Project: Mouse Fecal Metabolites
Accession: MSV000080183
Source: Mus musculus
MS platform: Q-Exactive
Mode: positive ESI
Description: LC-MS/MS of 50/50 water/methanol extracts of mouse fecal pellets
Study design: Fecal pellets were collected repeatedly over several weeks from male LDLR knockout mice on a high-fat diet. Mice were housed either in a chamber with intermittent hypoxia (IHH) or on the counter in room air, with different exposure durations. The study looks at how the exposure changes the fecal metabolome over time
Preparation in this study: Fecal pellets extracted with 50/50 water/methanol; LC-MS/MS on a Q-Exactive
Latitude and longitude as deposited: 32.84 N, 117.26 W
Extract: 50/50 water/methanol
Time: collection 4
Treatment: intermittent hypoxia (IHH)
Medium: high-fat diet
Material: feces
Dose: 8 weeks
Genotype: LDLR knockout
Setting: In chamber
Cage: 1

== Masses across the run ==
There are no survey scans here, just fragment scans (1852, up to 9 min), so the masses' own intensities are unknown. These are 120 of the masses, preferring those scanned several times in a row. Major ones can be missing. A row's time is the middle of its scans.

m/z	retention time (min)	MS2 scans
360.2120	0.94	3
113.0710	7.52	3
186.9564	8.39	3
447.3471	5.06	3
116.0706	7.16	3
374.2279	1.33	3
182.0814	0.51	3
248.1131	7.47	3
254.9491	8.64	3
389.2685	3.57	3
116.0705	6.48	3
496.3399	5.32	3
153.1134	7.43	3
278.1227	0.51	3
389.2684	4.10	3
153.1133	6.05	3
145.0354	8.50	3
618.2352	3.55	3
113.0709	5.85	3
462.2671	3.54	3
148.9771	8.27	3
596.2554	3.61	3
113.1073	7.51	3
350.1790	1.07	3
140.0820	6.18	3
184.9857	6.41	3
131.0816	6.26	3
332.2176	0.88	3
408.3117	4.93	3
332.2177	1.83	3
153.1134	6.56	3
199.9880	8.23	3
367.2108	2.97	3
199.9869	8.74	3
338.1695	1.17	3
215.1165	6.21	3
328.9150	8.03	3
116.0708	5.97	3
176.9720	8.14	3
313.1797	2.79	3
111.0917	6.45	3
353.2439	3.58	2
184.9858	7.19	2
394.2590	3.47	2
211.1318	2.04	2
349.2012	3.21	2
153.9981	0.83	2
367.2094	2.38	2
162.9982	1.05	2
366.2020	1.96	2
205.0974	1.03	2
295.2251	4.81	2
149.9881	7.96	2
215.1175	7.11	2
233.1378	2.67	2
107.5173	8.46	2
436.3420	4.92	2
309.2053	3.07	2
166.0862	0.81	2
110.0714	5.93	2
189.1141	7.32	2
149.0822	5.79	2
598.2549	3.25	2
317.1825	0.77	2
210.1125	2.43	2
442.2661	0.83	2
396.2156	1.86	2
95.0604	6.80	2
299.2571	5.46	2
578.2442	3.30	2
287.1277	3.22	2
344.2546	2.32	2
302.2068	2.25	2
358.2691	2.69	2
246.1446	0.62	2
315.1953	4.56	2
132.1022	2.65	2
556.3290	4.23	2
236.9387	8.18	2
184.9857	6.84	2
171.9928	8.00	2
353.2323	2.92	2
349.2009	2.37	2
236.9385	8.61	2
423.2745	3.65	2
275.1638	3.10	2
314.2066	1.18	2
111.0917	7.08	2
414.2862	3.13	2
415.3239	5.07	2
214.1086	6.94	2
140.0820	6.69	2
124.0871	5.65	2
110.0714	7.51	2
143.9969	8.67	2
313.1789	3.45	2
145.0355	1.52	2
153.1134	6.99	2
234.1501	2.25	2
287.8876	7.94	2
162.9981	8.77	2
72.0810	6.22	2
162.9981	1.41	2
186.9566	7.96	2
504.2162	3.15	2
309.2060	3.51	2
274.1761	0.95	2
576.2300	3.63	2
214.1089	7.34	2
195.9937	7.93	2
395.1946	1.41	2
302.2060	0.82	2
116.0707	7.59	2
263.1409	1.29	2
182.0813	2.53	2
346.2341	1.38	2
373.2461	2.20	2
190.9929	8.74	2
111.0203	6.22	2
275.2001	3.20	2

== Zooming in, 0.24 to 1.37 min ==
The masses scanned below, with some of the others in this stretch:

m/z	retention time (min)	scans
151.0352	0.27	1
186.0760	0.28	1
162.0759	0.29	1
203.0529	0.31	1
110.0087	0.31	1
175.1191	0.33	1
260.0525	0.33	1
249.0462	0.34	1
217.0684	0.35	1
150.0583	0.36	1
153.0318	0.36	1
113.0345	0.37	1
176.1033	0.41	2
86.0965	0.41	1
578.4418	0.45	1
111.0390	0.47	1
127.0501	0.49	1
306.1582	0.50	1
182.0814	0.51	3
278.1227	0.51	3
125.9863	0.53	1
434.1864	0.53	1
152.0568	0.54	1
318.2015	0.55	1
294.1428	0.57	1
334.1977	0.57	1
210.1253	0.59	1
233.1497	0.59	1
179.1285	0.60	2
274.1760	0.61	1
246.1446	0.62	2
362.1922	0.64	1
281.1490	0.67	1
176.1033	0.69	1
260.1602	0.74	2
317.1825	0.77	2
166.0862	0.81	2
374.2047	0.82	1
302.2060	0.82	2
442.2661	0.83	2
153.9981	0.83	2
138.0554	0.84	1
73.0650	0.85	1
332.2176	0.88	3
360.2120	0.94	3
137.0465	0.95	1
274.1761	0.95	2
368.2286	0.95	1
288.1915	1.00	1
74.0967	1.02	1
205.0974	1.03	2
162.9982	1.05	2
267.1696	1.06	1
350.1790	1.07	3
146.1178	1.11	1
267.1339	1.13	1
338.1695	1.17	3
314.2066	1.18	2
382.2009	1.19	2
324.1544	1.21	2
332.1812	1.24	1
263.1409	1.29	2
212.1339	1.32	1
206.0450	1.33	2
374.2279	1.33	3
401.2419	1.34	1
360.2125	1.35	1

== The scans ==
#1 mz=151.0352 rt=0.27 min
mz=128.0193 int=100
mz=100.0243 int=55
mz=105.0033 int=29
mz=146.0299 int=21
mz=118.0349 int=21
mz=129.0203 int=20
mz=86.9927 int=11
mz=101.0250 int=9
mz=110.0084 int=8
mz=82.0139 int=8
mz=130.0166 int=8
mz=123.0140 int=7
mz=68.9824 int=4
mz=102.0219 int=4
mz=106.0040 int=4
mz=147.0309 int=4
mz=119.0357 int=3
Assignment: Reads as magnesium adduct ion (MgC5H7N2O2+).

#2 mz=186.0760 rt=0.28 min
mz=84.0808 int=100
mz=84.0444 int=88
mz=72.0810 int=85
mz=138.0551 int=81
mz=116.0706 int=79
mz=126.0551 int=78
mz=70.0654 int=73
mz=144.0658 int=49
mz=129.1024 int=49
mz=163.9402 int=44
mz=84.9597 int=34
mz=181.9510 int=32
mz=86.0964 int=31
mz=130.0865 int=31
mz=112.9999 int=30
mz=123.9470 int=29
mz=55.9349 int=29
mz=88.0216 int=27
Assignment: Likely formula C8H11NO4 ([M+H]+, ion C8H12NO4+).
Peaks:
- 70.0654 C4H8N+ (C4H4O4 lost)
- 72.0810 C4H10N+ (C4H2O4 lost)
- 84.0444 C4H6NO+ (C4H6O3 lost)
- 84.0808 C5H10N+ (C3H2O4 lost)
- 86.0964 C5H12N+ (C3O4 lost)
- 116.0706 C5H10NO2+ (C3H2O2 lost)
- 126.0551 C6H8NO2+ (C2H4O2 lost)
- 130.0865 C6H12NO2+ (C2O2 lost)
- 138.0551 C7H8NO2+ (CH4O2 lost)
- 144.0658 C6H10NO3+ (C2H2O lost)

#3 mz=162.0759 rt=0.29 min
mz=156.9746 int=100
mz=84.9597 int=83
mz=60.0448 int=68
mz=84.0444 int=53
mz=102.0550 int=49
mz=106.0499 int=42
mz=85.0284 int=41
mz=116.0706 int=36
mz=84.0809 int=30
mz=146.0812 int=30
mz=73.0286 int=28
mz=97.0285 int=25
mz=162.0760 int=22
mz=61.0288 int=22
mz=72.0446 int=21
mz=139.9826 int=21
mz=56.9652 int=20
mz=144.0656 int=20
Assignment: Likely formula C6H11NO4 ([M+H]+, ion C6H12NO4+).
Peaks:
- 60.0448 C2H6NO+ (C4H6O3 lost)
- 61.0288 C2H5O2+ (C4H7NO2 lost)
- 72.0446 C3H6NO+ (C3H6O3 lost)
- 73.0286 C3H5O2+ (C3H7NO2 lost)
- 84.0444 C4H6NO+ (C2H6O3 lost)
- 84.0809 C5H10N+ (CH2O4 lost)
- 85.0284 C4H5O2+ (C2H7NO2 lost)
- 97.0285 C5H5O2+
- 102.0550 C4H8NO2+ (C2H4O2 lost)
- 106.0499 C3H8NO3+ (C3H4O lost)
- 116.0706 C5H10NO2+ (CH2O2 lost)
- 144.0656 C6H10NO3+ (H2O lost)
- 162.0760 C6H12NO4+ (precursor)

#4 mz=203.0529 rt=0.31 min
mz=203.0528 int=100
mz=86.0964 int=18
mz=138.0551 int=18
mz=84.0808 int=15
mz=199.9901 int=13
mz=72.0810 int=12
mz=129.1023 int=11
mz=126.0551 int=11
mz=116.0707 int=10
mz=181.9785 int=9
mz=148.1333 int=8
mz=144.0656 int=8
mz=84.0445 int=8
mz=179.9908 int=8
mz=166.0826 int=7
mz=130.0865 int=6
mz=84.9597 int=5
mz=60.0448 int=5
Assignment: By mass alone: 84.0445 C4H6NO+, 60.0448 C2H6NO+. Formula: undetermined. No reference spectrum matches.

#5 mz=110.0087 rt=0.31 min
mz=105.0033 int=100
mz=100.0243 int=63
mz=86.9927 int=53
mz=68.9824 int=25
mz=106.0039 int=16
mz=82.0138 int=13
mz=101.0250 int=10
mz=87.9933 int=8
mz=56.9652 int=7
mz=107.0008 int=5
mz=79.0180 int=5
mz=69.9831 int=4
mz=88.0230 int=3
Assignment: Reads as magnesium adduct ion (MgC3H4NO2+).

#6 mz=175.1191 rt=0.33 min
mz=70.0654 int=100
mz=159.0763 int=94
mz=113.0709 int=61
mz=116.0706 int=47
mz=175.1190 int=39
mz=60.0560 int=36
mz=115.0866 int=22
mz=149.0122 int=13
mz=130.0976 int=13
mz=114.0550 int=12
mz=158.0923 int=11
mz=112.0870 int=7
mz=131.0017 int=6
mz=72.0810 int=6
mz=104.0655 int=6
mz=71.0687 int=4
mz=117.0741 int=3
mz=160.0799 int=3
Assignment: [M+H]+ of C6H14N4O2, probably Arginine, NC(N)=NCCCC(N)C(=O)O. Likely class: Carboxylic acids and derivatives.
Peaks:
- 70.0654 C4H8N+ (C2H7N3O2 lost)
- 72.0810 C4H10N+ (C2H5N3O2 lost)
- 112.0870 C5H10N3+ (CH5NO2 lost)
- 113.0709 C5H9N2O+ (CH6N2O lost)
- 114.0550 C5H8NO2+ (CH7N3 lost)
- 115.0866 C5H11N2O+ (CH4N2O lost)
- 116.0706 C5H10NO2+ (CH5N3 lost)
- 130.0976 C5H12N3O+ (CH3NO lost)
- 158.0923 C6H12N3O2+ (NH3 lost)
- 175.1190 C6H15N4O2+ (precursor)
Possible structures for C6H14N4O2 [M+H]+ (probability):
- Arginine, NC(N)=NCCCC(N)C(=O)O: 88%
- other: 12%

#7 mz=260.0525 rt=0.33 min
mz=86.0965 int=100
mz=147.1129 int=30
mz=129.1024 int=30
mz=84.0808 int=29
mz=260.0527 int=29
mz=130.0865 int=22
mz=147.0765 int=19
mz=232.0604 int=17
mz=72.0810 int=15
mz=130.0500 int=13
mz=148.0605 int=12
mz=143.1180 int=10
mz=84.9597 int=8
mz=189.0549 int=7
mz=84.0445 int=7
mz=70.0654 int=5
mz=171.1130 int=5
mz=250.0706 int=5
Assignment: Best ion formula, uncertain: C8H15KNO6+. Another ion of the same compound would help confirm this.
Peaks:
- 70.0654 C4H8N+ (C4H7KO6 lost)
- 72.0810 C4H10N+ (C4H5KO6 lost)
- 84.0445 C4H6NO+ (C4H9KO5 lost)
- 84.0808 C5H10N+ (C3H5KO6 lost)
- 86.0965 C5H12N+ (C3H3KO6 lost)
- 130.0500 C5H8NO3+ (C3H7KO3 lost)
- 130.0865 C6H12NO2+ (C2H3KO4 lost)
- 148.0605 C5H10NO4+ (C3H5KO2 lost)
- 260.0527 C8H15KNO6+ (precursor)

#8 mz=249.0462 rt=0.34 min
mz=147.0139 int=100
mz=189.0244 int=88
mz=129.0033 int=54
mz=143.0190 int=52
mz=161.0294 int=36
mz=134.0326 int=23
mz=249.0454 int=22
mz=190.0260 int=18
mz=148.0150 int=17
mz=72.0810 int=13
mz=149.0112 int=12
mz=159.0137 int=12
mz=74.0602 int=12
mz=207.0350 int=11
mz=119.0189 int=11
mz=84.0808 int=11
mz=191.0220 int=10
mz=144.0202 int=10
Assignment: Losses from the precursor: C2H2O to 207.0350, C2H4O2 to 189.0244. Formula: undetermined. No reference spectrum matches.

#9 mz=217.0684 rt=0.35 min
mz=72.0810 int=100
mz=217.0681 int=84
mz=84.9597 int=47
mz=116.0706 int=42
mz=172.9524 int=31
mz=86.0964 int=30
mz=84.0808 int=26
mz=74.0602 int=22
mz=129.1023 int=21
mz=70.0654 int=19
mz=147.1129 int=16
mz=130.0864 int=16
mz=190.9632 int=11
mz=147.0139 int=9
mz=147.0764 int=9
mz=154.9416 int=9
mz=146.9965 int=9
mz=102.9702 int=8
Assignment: By mass alone: 74.0602 C3H8NO+, 70.0654 C4H8N+. Formula: undetermined. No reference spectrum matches.

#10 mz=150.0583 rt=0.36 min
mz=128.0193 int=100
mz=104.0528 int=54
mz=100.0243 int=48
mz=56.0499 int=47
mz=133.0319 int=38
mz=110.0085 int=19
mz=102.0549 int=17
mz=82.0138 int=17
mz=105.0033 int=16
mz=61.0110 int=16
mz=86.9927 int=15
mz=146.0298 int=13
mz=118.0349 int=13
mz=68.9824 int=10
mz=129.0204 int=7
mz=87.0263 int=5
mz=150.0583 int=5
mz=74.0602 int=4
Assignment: Ion formula C5H12NO2S+; adduct and structure open. Some main peaks are unassigned, so the spectrum may be mixed.

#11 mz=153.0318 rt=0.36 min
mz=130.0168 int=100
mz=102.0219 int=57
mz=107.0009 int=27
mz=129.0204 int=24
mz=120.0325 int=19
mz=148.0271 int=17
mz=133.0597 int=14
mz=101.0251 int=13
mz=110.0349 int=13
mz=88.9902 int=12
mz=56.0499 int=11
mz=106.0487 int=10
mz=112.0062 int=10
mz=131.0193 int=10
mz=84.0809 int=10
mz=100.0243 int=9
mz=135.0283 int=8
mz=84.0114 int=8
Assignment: By mass alone: 56.0499 C3H6N+. Formula: undetermined. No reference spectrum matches.

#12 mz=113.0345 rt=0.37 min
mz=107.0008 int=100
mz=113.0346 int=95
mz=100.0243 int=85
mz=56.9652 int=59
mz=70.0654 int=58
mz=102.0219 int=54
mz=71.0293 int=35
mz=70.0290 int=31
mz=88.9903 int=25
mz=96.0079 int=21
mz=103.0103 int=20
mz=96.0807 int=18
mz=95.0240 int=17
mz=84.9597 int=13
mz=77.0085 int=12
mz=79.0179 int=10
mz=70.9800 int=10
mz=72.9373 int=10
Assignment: Likely formula C4H4N2O2 ([M+H]+, ion C4H5N2O2+). Some main peaks are unassigned, so the spectrum may be mixed.

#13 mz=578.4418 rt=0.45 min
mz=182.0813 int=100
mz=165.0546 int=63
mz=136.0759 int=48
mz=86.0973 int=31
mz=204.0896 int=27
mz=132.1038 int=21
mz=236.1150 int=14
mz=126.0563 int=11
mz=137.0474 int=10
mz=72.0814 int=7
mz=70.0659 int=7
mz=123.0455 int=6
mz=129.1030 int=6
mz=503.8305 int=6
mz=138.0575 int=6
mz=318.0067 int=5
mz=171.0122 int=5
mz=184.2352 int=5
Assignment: By mass alone: 129.1030 C6H13N2O+, 86.0973 C5H12N+, 72.0814 C4H10N+, 70.0659 C4H8N+. Formula: undetermined. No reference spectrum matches.

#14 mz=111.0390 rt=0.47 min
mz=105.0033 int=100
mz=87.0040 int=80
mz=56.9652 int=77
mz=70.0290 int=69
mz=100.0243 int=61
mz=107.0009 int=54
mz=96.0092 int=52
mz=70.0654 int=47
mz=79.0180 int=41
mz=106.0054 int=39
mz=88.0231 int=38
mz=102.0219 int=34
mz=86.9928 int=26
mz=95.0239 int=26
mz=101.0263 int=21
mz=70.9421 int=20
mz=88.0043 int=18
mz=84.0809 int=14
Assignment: Formula: undetermined. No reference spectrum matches.

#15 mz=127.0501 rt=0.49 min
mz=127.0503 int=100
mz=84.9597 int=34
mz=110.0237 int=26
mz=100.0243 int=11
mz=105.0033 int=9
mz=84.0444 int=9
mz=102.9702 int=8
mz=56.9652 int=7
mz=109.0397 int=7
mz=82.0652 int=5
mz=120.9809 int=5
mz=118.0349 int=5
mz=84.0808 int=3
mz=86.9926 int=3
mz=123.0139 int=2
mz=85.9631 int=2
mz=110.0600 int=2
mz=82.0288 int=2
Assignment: [M+H]+ of C5H6N2O2, probably Thymine, Cc1cnc(O)nc1O.

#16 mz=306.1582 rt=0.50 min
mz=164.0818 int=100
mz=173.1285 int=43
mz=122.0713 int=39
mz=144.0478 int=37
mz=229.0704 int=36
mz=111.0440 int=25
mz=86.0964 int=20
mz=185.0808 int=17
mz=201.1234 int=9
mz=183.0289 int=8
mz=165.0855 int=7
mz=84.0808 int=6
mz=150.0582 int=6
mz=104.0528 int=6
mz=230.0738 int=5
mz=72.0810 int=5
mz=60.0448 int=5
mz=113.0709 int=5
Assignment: By mass alone: 86.0964 C5H12N+, 84.0808 C5H10N+. Formula: undetermined. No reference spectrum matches.

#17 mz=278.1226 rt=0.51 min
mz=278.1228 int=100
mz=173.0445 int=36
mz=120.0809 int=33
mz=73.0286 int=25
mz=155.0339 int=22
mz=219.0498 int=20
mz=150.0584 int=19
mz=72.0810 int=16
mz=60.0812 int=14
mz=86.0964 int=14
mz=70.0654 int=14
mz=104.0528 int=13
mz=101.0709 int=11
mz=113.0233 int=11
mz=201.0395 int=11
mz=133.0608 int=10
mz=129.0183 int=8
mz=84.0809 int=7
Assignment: Best ion formula, uncertain: C11H20NO7+.
Peaks:
- 60.0812 C3H10N+
- 70.0654 C4H8N+
- 72.0810 C4H10N+
- 73.0286 C3H5O2+
- 84.0809 C5H10N+ (C6H10O7 lost)
- 86.0964 C5H12N+ (C6H8O7 lost)
- 113.0233 C5H5O3+ (C6H15NO4 lost)
- 120.0809 C8H10N+
- 129.0183 C5H5O4+ (C6H15NO3 lost)
- 173.0445 C7H9O5+ (C4H11NO2 lost)
- 201.0395 C8H9O6+
- 219.0498 C8H11O7+ (C3H9N lost)
- 278.1228 C11H20NO7+ (precursor)

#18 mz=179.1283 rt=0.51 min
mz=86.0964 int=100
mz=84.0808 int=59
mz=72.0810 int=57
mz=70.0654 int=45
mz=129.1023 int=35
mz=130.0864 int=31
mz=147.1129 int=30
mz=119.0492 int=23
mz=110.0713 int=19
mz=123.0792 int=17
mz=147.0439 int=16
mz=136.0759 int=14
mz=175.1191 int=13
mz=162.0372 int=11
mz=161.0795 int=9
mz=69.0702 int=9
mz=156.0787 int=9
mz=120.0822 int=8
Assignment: By mass alone: 86.0964 C5H12N+, 84.0808 C5H10N+, 72.0810 C4H10N+, 70.0654 C4H8N+. Tentative formulas, best first: C9H15N4+ 0.12. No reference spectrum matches.

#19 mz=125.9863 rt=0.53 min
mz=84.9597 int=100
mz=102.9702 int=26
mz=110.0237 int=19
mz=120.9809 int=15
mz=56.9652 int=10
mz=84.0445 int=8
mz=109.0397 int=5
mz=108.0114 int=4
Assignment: Reads as calcium adduct ion (CaC3H4NO2+).

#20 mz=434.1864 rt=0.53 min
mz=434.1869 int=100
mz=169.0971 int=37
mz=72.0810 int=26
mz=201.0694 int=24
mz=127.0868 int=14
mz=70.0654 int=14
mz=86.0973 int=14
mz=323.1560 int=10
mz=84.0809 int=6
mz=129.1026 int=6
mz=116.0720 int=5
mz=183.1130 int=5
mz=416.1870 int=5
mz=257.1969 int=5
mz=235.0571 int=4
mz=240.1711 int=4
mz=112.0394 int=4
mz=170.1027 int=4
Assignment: Likely formula C17H31N5O4S2 ([M+H]+, ion C17H32N5O4S2+). This scan alone may not settle the call.
Peaks:
- 70.0654 C4H8N+
- 72.0810 C4H10N+
- 84.0809 C5H10N+
- 86.0973 C5H12N+
- 112.0394 C5H6NO2+
- 127.0868 C6H11N2O+
- 129.1026 C6H13N2O+
- 169.0971 C8H13N2O2+
- 183.1130 C9H15N2O2+
- 240.1711 C12H22N3O2+ (C5H10N2O2S2 lost)
- 257.1969 C12H25N4O2+ (C5H7NO2S2 lost)
- 434.1869 C17H32N5O4S2+ (precursor)

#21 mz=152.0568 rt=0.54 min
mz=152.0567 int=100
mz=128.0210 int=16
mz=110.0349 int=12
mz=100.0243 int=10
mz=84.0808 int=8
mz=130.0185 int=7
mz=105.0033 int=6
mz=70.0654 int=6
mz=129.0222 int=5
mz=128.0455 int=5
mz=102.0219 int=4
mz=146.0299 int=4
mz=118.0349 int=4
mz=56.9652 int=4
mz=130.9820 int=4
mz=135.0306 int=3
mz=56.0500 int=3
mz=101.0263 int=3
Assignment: Ion formula C5H6N5O+; adduct and structure open.

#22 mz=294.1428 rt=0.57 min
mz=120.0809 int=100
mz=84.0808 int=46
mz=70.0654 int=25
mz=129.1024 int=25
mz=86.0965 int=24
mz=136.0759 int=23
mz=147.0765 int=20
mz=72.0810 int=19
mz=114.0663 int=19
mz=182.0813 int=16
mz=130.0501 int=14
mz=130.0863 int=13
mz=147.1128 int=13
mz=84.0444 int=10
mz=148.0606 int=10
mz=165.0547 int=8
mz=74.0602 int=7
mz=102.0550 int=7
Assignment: [M+H]+ of C14H19N3O4; probably Phe-Gln, NC(=O)CCC(NC(=O)C(N)Cc1ccccc1)C(=O)O or a near isomer. Likely class: Carboxylic acids and derivatives.
Peaks:
- 70.0654 C4H8N+
- 72.0810 C4H10N+
- 74.0602 C3H8NO+
- 84.0444 C4H6NO+
- 84.0808 C5H10N+
- 86.0965 C5H12N+
- 102.0550 C4H8NO2+ (C10H12N2O2 lost)
- 114.0663 C4H8N3O+ (C10H12O3 lost)
- 120.0809 C8H10N+ (C6H10N2O4 lost)
- 129.1024 C6H13N2O+ (C8H7NO3 lost)
- 130.0501 C5H8NO3+ (C9H12N2O lost)
- 130.0863 C6H12NO2+ (C8H8N2O2 lost)
- 136.0759 C8H10NO+ (C6H10N2O3 lost)
- 147.0765 C5H11N2O3+ (C9H9NO lost)
- 147.1128 C6H15N2O2+ (C8H5NO2 lost)
- 148.0606 C5H10NO4+ (C9H10N2 lost)
- 165.0547 C9H9O3+ (C5H11N3O lost)
- 182.0813 C9H12NO3+ (C5H8N2O lost)
Possible structures for C14H19N3O4 [M+H]+ (probability):
- Phe-Gln, NC(=O)CCC(NC(=O)C(N)Cc1ccccc1)C(=O)O: 39%
- other: 61%

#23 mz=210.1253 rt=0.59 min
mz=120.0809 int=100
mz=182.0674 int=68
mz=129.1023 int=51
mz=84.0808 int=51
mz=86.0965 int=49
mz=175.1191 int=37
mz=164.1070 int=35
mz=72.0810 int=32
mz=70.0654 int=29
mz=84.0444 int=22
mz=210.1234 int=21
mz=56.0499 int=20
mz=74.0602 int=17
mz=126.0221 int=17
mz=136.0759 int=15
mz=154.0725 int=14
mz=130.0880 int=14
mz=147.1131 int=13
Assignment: By mass alone: 120.0809 C8H10N+, 86.0965 C5H12N+, 84.0808 C5H10N+, 84.0444 C4H6NO+, 74.0602 C3H8NO+, 72.0810 C4H10N+, 70.0654 C4H8N+, 56.0499 C3H6N+. Formula: undetermined. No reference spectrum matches.

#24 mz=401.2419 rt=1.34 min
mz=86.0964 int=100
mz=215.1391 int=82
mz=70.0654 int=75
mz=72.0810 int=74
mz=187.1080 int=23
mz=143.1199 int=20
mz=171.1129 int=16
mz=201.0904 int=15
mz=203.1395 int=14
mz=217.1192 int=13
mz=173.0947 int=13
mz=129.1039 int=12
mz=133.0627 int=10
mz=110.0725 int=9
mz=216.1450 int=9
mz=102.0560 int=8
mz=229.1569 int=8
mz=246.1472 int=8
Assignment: Likely formula C18H32N4O6 ([M+H]+, ion C18H33N4O6+). This scan alone may not settle the call.
Peaks:
- 70.0654 C4H8N+
- 72.0810 C4H10N+
- 86.0964 C5H12N+
- 102.0560 C4H8NO2+
- 171.1129 C8H15N2O2+
- 173.0947 C10H11N3+•
- 187.1080 C8H15N2O3+
- 201.0904 C13H13O2+
- 203.1395 C9H19N2O3+ (C9H14N2O3 lost)
- 215.1391 C10H19N2O3+ (C8H14N2O3 lost)
- 217.1192 C9H17N2O4+ (C9H16N2O2 lost)

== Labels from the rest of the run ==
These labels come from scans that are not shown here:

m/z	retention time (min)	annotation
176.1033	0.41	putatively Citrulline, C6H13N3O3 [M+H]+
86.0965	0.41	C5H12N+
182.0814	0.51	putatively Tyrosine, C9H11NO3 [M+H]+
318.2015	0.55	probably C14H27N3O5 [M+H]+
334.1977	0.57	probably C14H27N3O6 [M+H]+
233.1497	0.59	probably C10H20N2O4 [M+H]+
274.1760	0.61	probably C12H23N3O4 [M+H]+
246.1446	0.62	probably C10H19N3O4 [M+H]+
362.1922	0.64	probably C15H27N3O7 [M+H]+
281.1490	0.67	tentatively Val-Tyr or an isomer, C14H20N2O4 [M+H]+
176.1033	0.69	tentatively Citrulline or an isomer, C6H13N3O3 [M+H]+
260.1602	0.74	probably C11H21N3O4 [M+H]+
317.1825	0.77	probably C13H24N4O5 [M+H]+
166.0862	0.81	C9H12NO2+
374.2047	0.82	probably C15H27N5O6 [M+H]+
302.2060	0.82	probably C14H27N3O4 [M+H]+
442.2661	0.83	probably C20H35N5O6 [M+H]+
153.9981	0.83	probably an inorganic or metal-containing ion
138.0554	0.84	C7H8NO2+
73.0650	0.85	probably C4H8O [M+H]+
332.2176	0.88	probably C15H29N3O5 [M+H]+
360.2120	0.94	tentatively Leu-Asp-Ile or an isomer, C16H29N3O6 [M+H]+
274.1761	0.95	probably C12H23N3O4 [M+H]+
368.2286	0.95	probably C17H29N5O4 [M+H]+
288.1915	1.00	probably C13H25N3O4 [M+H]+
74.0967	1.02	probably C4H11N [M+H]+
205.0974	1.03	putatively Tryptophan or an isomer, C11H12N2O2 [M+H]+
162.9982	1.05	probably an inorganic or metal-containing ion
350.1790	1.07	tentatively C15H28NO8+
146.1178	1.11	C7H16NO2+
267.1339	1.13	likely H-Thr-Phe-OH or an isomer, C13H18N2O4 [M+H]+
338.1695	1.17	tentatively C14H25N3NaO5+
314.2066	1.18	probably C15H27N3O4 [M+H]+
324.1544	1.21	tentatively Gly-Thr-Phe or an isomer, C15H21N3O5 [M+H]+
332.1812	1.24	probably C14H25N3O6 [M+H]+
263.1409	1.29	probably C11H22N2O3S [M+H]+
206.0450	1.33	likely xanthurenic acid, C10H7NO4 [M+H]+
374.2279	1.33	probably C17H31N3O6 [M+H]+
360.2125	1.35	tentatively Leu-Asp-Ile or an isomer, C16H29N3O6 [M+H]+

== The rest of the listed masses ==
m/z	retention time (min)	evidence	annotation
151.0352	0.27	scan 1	probably a magnesium adduct ion
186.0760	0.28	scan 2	probably C8H11NO4 [M+H]+
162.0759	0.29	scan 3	probably C6H11NO4 [M+H]+
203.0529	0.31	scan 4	no label
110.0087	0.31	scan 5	probably a magnesium adduct ion
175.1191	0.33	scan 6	likely Arginine, C6H14N4O2 [M+H]+
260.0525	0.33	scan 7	tentatively C8H15KNO6+
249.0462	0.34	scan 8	no label
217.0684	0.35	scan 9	no label
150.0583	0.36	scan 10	probably C5H12NO2S+ (the spectrum may be mixed)
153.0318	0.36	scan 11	no label
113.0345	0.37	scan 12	probably C4H4N2O2 [M+H]+ (the spectrum may be mixed)
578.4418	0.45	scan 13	no label
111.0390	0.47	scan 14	no label
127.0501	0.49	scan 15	likely Thymine, C5H6N2O2 [M+H]+
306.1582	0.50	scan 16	no label
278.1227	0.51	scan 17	tentatively C11H20NO7+
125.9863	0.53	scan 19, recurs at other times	probably a calcium adduct ion (perhaps background, or a peak's tail)
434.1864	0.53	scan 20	probably C17H31N5O4S2 [M+H]+
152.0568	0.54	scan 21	probably C5H6N5O+
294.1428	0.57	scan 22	likely Phe-Gln or an isomer, C14H19N3O4 [M+H]+
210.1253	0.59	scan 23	no label
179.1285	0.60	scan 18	no label
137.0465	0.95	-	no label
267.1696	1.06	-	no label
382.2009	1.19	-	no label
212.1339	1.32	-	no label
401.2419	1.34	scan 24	probably C18H32N4O6 [M+H]+